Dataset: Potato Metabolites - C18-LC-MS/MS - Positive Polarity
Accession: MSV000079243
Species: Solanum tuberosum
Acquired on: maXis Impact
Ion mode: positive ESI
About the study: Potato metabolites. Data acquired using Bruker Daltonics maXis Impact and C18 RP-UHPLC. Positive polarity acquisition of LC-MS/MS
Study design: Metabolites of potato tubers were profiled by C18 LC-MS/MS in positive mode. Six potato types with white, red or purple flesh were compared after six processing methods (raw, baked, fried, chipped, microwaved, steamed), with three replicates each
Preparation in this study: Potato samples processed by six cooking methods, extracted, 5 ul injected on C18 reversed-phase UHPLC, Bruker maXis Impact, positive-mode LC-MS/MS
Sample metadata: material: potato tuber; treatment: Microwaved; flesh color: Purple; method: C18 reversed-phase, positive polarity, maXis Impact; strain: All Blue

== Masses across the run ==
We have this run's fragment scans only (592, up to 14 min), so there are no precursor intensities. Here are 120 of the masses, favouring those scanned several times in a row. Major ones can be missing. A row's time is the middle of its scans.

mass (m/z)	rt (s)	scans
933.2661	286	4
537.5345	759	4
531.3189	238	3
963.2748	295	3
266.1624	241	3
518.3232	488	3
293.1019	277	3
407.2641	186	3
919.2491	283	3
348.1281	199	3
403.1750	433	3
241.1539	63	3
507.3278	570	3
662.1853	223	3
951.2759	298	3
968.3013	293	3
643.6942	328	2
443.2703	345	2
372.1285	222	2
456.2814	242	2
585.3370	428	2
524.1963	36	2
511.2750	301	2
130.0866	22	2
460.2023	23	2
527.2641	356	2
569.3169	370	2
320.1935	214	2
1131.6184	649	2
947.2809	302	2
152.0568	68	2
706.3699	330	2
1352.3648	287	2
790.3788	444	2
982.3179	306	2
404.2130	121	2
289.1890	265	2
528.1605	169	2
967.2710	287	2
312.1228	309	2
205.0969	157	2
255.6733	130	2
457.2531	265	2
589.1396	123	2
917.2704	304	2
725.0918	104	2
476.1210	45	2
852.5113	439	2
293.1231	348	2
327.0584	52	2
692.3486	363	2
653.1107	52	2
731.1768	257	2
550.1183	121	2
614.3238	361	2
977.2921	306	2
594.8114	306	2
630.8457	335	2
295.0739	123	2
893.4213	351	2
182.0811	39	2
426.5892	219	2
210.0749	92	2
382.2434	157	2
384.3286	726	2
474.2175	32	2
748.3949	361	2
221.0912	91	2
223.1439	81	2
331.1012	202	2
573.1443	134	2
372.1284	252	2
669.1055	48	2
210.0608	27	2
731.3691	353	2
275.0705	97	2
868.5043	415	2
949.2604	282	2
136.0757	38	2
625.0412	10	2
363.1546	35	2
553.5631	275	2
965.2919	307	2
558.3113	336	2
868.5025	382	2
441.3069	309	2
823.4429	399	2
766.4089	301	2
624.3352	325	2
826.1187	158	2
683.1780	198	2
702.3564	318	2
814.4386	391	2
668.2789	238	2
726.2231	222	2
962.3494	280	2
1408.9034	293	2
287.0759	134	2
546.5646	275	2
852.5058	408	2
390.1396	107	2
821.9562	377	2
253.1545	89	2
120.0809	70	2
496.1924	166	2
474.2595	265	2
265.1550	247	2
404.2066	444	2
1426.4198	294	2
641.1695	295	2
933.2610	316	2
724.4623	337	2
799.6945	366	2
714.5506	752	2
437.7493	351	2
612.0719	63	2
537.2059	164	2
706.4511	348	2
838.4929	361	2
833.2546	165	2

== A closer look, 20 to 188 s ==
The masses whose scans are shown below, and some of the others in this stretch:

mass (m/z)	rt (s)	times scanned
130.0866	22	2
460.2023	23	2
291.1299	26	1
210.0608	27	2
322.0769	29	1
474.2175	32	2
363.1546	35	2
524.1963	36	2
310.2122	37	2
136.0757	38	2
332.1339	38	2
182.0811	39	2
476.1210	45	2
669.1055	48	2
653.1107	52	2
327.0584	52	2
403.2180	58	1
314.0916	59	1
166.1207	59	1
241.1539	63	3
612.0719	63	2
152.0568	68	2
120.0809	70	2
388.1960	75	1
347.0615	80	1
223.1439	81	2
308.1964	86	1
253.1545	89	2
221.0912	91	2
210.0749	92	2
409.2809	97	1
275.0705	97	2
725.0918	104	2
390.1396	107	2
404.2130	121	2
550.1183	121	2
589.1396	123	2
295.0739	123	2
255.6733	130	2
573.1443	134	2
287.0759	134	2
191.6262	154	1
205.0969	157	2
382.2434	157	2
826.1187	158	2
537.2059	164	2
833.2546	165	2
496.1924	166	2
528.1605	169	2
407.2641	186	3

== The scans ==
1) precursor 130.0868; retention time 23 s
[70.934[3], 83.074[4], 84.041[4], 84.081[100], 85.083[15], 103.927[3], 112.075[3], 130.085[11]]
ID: Composition C6H12NO2+; not identified further. (p = 0.92)

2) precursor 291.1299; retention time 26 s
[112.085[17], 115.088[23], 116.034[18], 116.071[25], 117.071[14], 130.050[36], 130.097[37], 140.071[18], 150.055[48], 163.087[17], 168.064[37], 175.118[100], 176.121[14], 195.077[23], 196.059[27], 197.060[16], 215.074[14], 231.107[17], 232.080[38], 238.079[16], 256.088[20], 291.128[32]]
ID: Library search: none. No formula scored well. Losses from the precursor: C2H4O2 to 231.107. Low-mass fragments fit 130.097 C5H12N3O+, 130.050 C5H8NO3+, 116.071 C5H10NO2+, 116.034 C4H6NO3+.

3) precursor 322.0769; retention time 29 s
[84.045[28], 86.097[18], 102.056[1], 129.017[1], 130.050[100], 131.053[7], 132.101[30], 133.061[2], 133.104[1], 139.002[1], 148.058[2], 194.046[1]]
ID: Fragment formulas: 130.050 C5H8NO3+, 86.097 C5H12N+, 84.045 C4H6NO+. Likely formula C11H15NO10 ([M+H]+, ion C11H16NO10+). (p = 0.99). Likely class: Carboxylic acids and derivatives.
Candidates for C11H15NO10 [M+H]+, with the chance of each: 0.35 O=C(O)CCC(NC(=O)CC(O)(CC(=O)O)C(=O)O)C(=O)O; 0.11 O=C(O)CCC(NC(=O)C(O)(CC(=O)O)CC(=O)O)C(=O)O; 0.09 NC(CCC(=O)OC(=O)CC(O)(CC(=O)O)C(=O)O)C(=O)O; 0.08 NC(CCC(=O)OC(CC(=O)O)(CC(=O)O)C(=O)O)C(=O)O; 0.07 NC(CCC(=O)OC(C(=O)O)C(CC(=O)O)C(=O)O)C(=O)O; 0.30 something else

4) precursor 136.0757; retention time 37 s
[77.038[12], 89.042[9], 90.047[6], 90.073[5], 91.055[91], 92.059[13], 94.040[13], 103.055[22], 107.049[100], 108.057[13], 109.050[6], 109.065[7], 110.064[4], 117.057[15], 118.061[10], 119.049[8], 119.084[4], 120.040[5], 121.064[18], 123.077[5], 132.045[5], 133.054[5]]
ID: Fragments: 107.049 C7H7O+, 91.055 C7H7+, 77.038 C6H5+. Composition C8H10NO+; not identified further. Possibly formed in the source. (p = 1.00)

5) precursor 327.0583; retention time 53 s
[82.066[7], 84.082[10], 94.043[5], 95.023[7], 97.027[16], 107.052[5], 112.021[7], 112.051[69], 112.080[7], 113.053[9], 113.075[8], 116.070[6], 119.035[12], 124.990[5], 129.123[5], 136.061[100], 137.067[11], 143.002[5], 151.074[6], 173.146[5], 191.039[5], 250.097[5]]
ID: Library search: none. No formula scored well. Low-mass fragments fit 116.070 C5H10NO2+, 84.082 C5H10N+, 82.066 C5H8N+.

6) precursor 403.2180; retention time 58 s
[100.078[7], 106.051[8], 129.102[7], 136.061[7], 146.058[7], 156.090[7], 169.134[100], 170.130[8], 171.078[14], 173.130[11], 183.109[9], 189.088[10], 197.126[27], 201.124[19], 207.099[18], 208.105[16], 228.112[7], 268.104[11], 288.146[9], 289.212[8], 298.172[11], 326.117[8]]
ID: Assigned ions: 289.212 C14H29N2O4+, 201.124 C9H17N2O3+, 189.088 C7H13N2O4+, 183.109 C4H15N4O4+, 169.134 C9H17N2O+, 106.051 C3H8NO3+. Tentative composition C17H31N4O7+. (p = 0.64).
Candidates for C17H30N4O7 [M+H]+, with the chance of each: 0.11 CC(C)C(NC(=O)C1CCCN1)C(=O)NC(C(=O)NC(CO)C(=O)O)C(C)O (in silico); 0.03 CC(C)C(NC(=O)C1CCCN1)C(=O)NC(CO)C(=O)NC(C(=O)O)C(C)O (in silico); 0.86 something else

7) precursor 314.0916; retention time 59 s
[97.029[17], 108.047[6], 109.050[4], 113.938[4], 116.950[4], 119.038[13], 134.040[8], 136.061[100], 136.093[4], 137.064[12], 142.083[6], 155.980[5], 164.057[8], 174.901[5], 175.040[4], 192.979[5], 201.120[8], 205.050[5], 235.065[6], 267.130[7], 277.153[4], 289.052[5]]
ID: Assigned ions: 235.065 C10H11N4OS+, 164.057 C6H6N5O+, 108.047 C3H10NOS+. Likely formula C11H15N5O4S ([M+H]+, ion C11H16N5O4S+). (p = 0.92).
Candidates for C11H15N5O4S [M+H]+, with the chance of each: 0.15 5'-Deoxy-5'-(methylsulfinyl)adenosine, C[S+]([O-])CC1OC(n2cnc3c(N)ncnc32)C(O)C1O; 0.05 CSC1(n2cnc3c(N)ncnc32)OC(CO)C(O)C1O; 0.80 something else

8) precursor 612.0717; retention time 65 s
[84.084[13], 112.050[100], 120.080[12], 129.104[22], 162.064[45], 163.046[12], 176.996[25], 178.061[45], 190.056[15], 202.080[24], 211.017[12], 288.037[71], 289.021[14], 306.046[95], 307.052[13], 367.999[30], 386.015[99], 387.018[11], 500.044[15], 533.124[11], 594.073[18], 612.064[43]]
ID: Fragment formulas: 178.061 C8H8N3O2+, 120.080 C8H10N+, 112.050 C4H6N3O+. Likely formula C18H23N5O15P2 ([M+H]+, ion C18H24N5O15P2+). (p = 0.90). Likely class: Pyrimidine nucleotides.
Candidates for C18H23N5O15P2 [M+H]+, with the chance of each: 0.11 Nc1ccn(C2OC3COP(=O)(O)OC4C(COP(=O)(O)OC3C2O)OC(n2ccc(=O)[nH]c2=O)C4O)c(=O)n1; 0.06 Nc1ccn(C2OC(COP(=O)(O)OC3C(CO)OC(n4ccc(=O)[nH]c4=O)C3O)C3OP(=O)(O)OC32)c(=O)n1 (in silico); 0.83 something else

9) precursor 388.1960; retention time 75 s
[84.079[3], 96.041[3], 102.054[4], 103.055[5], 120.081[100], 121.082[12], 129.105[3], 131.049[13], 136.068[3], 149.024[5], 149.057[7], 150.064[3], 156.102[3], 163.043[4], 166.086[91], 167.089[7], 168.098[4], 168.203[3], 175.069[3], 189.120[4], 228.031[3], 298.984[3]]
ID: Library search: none. No formula scored well. Low-mass fragments fit 120.081 C8H10N+, 103.055 C8H7+.

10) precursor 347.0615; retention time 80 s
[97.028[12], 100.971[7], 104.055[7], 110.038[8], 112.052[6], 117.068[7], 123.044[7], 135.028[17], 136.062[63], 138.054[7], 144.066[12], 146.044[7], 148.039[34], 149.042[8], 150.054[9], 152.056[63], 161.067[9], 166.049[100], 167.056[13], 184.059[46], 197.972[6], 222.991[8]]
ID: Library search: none. Candidate ion formulas, none certain: C10H17N2NaO8P+, score 0.79; C14H11N4O7+, score 0.15. The first would be C10H17N2O8P as [M+Na]+. Under C10H17N2NaO8P+: fragments: 166.049 C8H8NO3+, 152.056 C4H10NO5+.

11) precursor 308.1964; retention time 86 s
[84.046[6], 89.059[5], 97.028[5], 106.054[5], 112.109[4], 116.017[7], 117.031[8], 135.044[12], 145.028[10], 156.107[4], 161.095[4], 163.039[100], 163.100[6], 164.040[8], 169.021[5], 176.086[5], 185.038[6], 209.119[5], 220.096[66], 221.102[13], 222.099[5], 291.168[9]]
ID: Assigned ions: 220.096 C12H14NO3+, 163.039 C9H7O3+. Likely formula C16H25N3O3 ([M+H]+, ion C16H26N3O3+). (p = 0.94).
Candidates for C16H25N3O3 [M+H]+, with the chance of each: 0.33 N-caffeoylspermidine, NCCCCNCCCNC(=O)C=Cc1ccc(O)c(O)c1; 0.14 NCCCNCCCCNC(=O)C=Cc1ccc(O)c(O)c1 (in silico); 0.53 something else

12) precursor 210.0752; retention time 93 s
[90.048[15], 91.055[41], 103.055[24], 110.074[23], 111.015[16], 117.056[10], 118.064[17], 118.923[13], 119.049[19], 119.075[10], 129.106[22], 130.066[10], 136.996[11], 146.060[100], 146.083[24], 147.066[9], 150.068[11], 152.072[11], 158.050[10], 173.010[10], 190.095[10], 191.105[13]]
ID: Assigned product ions: 146.060 C9H8NO+, 119.049 C8H7O+, 118.064 C8H8N+, 103.055 C8H7+, 91.055 C7H7+. Tentative composition C10H12NO4+. (p = 0.87)

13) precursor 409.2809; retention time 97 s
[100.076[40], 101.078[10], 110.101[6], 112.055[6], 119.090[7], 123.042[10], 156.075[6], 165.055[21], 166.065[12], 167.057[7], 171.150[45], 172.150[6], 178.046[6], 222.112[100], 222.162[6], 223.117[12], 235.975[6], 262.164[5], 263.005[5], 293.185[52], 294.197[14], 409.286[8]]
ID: Peaks explained: 293.185 C16H25N2O3+, 222.112 C12H16NO3+, 171.150 C9H19N2O+. Likely formula C21H36N4O4 ([M+H]+, ion C21H37N4O4+). (p = 0.91). Likely class: Phenols.
Candidates for C21H36N4O4 [M+H]+, with the chance of each: 0.20 CC(=O)NCCCNCCCCNCCCNC(=O)CCc1ccc(O)c(O)c1 (in silico); 0.03 CC(=O)NCCCNCCCCN(CCCN)C(=O)CCc1ccc(O)c(O)c1 (in silico); 0.77 something else

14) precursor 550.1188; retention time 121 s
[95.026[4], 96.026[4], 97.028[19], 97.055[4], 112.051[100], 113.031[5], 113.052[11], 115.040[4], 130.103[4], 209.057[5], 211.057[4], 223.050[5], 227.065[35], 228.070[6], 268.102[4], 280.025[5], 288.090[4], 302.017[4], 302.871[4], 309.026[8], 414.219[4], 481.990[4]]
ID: Peaks explained: 309.026 C12H10N2O6P+, 115.040 C5H7O3+, 97.028 C5H5O2+. Tentatively Nc1ccn(C2OC(COP(=O)(O)OC3C(O)C(CO)OC3n3ccc(=O)[nH]c3=O)C(O)C2O)c(=O)n1 or a related isomer (C18H24N5O13P, [M+H]+). (p = 0.51) Likely class: Pyrimidine nucleotides.

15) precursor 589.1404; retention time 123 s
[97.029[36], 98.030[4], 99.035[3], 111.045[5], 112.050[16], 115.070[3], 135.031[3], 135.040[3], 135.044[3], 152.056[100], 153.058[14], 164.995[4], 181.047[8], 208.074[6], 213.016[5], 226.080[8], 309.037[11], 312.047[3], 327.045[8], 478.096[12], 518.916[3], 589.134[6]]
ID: Fragments: 112.050 C4H6N3O+, 111.045 C6H7O2+, 97.029 C5H5O2+. Tentatively Nc1ccn(C2OC(COP(=O)(O)OC3C(CO)OC(n4cnc5c(=O)[nH]c(N)nc54)C3O)C(O)C2O)c(=O)n1 or a related isomer (C19H25N8O12P, [M+H]+). (p = 0.52).
Candidates for C19H25N8O12P [M+H]+, with the chance of each: 0.14 Nc1ccn(C2OC(COP(=O)(O)OC3C(CO)OC(n4cnc5c(=O)[nH]c(N)nc54)C3O)C(O)C2O)c(=O)n1; 0.12 N=c1ccn(C2OC(CO)C(O)C2OP(=O)(O)OCC2OC(n3cnc4c(O)nc(=N)[nH]c43)C(O)C2O)c(O)n1; 0.06 Nc1ccn(C2OC(CO)C(OP(=O)(O)OCC3OC(n4cnc5c(=O)[nH]c(N)nc54)C(O)C3O)C2O)c(=O)n1; 0.68 something else

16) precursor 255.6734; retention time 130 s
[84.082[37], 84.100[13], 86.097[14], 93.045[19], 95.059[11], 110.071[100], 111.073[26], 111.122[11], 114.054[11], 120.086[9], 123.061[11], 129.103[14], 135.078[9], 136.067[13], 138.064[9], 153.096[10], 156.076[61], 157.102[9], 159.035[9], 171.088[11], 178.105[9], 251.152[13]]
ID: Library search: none. No formula scored well.

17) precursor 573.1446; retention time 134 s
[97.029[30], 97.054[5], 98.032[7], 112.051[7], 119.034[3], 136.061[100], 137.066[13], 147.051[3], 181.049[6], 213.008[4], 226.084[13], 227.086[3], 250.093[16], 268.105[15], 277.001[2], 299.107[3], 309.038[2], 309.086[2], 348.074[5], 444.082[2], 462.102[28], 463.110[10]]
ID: Likely formula C19H25N8O11P ([M+H]+, ion C19H26N8O11P+). (p = 0.96).
Candidates for C19H25N8O11P [M+H]+, with the chance of each: 0.17 Nc1ccn(C2OC(COP(=O)(O)OC3C(CO)OC(n4cnc5c(N)ncnc54)C3O)C(O)C2O)c(=O)n1; 0.15 Nc1ccn(C2OC(COP(=O)(O)OC3C(O)C(CO)OC3n3cnc4c(N)ncnc43)C(O)C2O)c(=O)n1; 0.13 Nc1ccn(C2OC(CO)C(O)C2OP(=O)(O)OCC2OC(n3cnc4c(N)ncnc43)C(O)C2O)c(=O)n1; 0.05 CpA, Nc1ccn(C2OC(CO)C(OP(=O)(O)OCC3OC(n4cnc5c(N)ncnc54)C(O)C3O)C2O)c(=O)n1; 0.50 something else

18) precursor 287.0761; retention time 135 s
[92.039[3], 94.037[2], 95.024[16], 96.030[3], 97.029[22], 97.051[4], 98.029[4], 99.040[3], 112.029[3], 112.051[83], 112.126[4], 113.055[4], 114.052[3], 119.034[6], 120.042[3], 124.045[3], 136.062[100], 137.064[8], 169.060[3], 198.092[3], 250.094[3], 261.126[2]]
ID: Tentative composition C11H12N4NaO4+. This ion alone may not settle the call. (p = 0.55)

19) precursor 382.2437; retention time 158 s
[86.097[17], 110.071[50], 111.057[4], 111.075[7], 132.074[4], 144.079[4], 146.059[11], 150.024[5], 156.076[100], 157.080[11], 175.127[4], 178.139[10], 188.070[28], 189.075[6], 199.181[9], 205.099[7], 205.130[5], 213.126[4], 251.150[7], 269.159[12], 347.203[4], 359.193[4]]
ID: Tentatively CCC(C)C(NC(=O)C(N)CC(C)C)C(=O)NC(Cc1cnc[nH]1)C(=O)O or a related isomer (C18H31N5O4, [M+H]+). (p = 0.51)

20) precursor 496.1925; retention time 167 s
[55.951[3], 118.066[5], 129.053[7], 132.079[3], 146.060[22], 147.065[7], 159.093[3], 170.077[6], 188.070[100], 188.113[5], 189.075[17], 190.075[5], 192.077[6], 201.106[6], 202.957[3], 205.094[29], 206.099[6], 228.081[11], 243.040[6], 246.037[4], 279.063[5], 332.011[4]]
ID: Assigned product ions: 243.040 C12H7N2O4+, 188.070 C11H10NO2+, 146.060 C9H8NO+. Likely formula C22H29N3O10 ([M+H]+, ion C22H30N3O10+). (p = 0.82) Likely class: Carboxylic acids and derivatives.

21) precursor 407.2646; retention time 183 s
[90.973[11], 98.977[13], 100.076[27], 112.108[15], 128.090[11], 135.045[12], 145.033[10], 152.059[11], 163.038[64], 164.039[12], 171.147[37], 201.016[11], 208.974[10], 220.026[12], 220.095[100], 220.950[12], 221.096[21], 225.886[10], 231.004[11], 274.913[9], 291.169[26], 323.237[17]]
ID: Likely formula C21H34N4O4 ([M+H]+, ion C21H35N4O4+). This scan alone may not settle the call. (p = 0.91)

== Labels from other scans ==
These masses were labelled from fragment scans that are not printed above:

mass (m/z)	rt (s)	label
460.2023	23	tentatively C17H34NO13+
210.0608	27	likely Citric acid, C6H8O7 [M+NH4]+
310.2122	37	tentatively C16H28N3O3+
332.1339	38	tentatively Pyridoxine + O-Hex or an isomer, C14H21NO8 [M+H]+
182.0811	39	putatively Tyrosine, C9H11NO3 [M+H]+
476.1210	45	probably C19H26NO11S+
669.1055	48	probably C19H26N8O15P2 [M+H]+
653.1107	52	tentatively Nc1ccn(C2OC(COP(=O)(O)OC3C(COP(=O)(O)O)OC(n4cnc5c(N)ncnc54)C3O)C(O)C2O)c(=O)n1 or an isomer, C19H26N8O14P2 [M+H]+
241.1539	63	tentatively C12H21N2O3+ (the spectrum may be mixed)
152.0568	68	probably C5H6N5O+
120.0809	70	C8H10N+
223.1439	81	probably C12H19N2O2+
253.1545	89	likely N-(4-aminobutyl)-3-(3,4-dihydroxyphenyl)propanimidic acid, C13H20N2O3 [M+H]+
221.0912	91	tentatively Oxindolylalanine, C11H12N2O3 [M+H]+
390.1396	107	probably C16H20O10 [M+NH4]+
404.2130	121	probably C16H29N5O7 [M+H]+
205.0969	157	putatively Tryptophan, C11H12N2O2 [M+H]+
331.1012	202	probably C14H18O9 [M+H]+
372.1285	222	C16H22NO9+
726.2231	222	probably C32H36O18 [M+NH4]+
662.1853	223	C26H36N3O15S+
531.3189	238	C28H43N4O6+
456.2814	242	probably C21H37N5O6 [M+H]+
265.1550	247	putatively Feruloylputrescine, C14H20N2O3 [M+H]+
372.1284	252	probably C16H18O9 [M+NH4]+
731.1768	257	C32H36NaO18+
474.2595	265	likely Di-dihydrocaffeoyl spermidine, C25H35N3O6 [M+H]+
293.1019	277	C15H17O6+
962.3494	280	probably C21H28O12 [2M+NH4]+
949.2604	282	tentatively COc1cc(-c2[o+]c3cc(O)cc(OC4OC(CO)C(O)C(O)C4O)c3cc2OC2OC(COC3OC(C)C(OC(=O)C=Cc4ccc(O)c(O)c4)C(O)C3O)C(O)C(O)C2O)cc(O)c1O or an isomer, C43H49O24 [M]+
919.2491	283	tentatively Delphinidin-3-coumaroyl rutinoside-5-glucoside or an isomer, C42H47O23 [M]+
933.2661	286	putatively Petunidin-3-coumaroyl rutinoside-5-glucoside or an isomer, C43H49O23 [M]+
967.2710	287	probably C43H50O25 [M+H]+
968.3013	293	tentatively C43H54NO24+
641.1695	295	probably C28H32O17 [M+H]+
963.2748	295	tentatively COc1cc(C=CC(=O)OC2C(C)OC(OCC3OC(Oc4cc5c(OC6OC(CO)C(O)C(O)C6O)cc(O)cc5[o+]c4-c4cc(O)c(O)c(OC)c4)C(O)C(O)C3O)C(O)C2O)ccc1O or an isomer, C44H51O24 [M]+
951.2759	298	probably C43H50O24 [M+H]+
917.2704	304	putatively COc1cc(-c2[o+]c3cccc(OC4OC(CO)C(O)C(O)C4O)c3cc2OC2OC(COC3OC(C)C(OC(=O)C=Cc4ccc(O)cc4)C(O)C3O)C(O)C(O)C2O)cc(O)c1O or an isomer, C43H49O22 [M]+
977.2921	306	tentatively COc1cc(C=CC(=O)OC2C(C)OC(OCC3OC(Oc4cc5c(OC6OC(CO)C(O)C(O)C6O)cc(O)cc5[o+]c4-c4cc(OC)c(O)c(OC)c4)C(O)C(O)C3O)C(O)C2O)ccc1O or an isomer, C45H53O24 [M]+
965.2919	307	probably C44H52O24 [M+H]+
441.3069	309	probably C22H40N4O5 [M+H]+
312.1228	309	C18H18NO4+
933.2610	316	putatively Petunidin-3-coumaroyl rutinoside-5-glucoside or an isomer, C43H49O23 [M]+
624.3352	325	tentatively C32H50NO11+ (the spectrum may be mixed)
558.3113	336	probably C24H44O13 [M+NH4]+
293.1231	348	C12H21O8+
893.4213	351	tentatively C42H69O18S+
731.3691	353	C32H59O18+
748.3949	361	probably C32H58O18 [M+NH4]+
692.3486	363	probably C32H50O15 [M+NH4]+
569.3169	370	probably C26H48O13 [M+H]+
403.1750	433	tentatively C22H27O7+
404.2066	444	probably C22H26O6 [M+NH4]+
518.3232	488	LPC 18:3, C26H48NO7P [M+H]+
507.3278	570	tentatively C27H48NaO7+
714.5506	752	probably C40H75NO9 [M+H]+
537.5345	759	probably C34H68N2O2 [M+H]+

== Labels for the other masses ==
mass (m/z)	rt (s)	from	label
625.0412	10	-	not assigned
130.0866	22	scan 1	C6H12NO2+
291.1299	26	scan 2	not assigned
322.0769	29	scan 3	probably C11H15NO10 [M+H]+
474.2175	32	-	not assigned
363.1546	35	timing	probably [2M+H]+ of the molecule that gives 182.0811 (putatively Tyrosine)
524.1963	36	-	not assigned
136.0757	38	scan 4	C8H10NO+
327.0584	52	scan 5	not assigned
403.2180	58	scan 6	tentatively C17H31N4O7+
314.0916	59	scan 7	probably C11H15N5O4S [M+H]+
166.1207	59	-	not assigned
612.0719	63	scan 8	probably C18H23N5O15P2 [M+H]+
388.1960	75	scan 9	not assigned
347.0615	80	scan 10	not assigned
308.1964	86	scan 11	probably C16H25N3O3 [M+H]+
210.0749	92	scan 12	tentatively C10H12NO4+
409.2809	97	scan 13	probably C21H36N4O4 [M+H]+
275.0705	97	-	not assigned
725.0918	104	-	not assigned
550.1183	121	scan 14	tentatively Nc1ccn(C2OC(COP(=O)(O)OC3C(O)C(CO)OC3n3ccc(=O)[nH]c3=O)C(O)C2O)c(=O)n1 or an isomer, C18H24N5O13P [M+H]+
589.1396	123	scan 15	tentatively Nc1ccn(C2OC(COP(=O)(O)OC3C(CO)OC(n4cnc5c(=O)[nH]c(N)nc54)C3O)C(O)C2O)c(=O)n1 or an isomer, C19H25N8O12P [M+H]+
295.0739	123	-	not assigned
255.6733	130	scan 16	not assigned
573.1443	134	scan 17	probably C19H25N8O11P [M+H]+
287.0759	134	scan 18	tentatively C11H12N4NaO4+
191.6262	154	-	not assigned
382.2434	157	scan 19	tentatively CCC(C)C(NC(=O)C(N)CC(C)C)C(=O)NC(Cc1cnc[nH]1)C(=O)O or an isomer, C18H31N5O4 [M+H]+
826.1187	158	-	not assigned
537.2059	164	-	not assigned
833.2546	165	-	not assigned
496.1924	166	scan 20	probably C22H29N3O10 [M+H]+
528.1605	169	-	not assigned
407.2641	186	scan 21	probably C21H34N4O4 [M+H]+
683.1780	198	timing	probably [2M+Na]+ of the molecule that gives 331.1012 (C14H18O9)
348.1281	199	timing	probably [M+NH4]+ of the molecule that gives 331.1012 (C14H18O9)
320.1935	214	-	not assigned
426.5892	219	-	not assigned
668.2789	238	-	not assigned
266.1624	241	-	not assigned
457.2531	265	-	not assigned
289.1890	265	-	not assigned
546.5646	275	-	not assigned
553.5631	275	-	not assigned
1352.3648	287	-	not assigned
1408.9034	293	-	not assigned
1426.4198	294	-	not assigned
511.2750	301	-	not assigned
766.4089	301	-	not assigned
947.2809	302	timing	probably [M+H-H2O]+ of the molecule that gives 965.2919 (C44H52O24)
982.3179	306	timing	probably [M+NH4]+ of the molecule that gives 965.2919 (C44H52O24)
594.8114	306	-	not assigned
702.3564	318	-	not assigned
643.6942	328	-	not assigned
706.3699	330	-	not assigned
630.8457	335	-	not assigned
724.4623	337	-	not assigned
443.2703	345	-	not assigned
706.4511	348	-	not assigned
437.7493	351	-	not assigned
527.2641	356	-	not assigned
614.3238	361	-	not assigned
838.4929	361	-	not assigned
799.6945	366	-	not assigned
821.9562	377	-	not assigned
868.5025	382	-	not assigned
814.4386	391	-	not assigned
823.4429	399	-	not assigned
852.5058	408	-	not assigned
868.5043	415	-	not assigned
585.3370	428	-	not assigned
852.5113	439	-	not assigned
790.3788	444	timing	probably [2M+NH4]+ of the molecule that gives 404.2066 (C22H26O6)
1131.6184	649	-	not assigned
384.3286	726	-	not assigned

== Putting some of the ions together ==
- At 39 s, 2 masses probably come from one molecule, putatively Tyrosine (C9H11NO3): 182.0811 [M+H]+ and 363.1546 [2M+H]+.
- At 202 s, 3 masses probably come from one molecule, C14H18O9: 331.1012 [M+H]+, 348.1281 [M+NH4]+ and 683.1780 [2M+Na]+.
- At 307 s, 3 masses probably come from one molecule, C44H52O24: 965.2919 [M+H]+, 982.3179 [M+NH4]+ and 947.2809 [M+H-H2O]+.
- At 444 s, 2 masses probably come from one molecule, C22H26O6: 404.2066 [M+NH4]+ and 790.3788 [2M+NH4]+.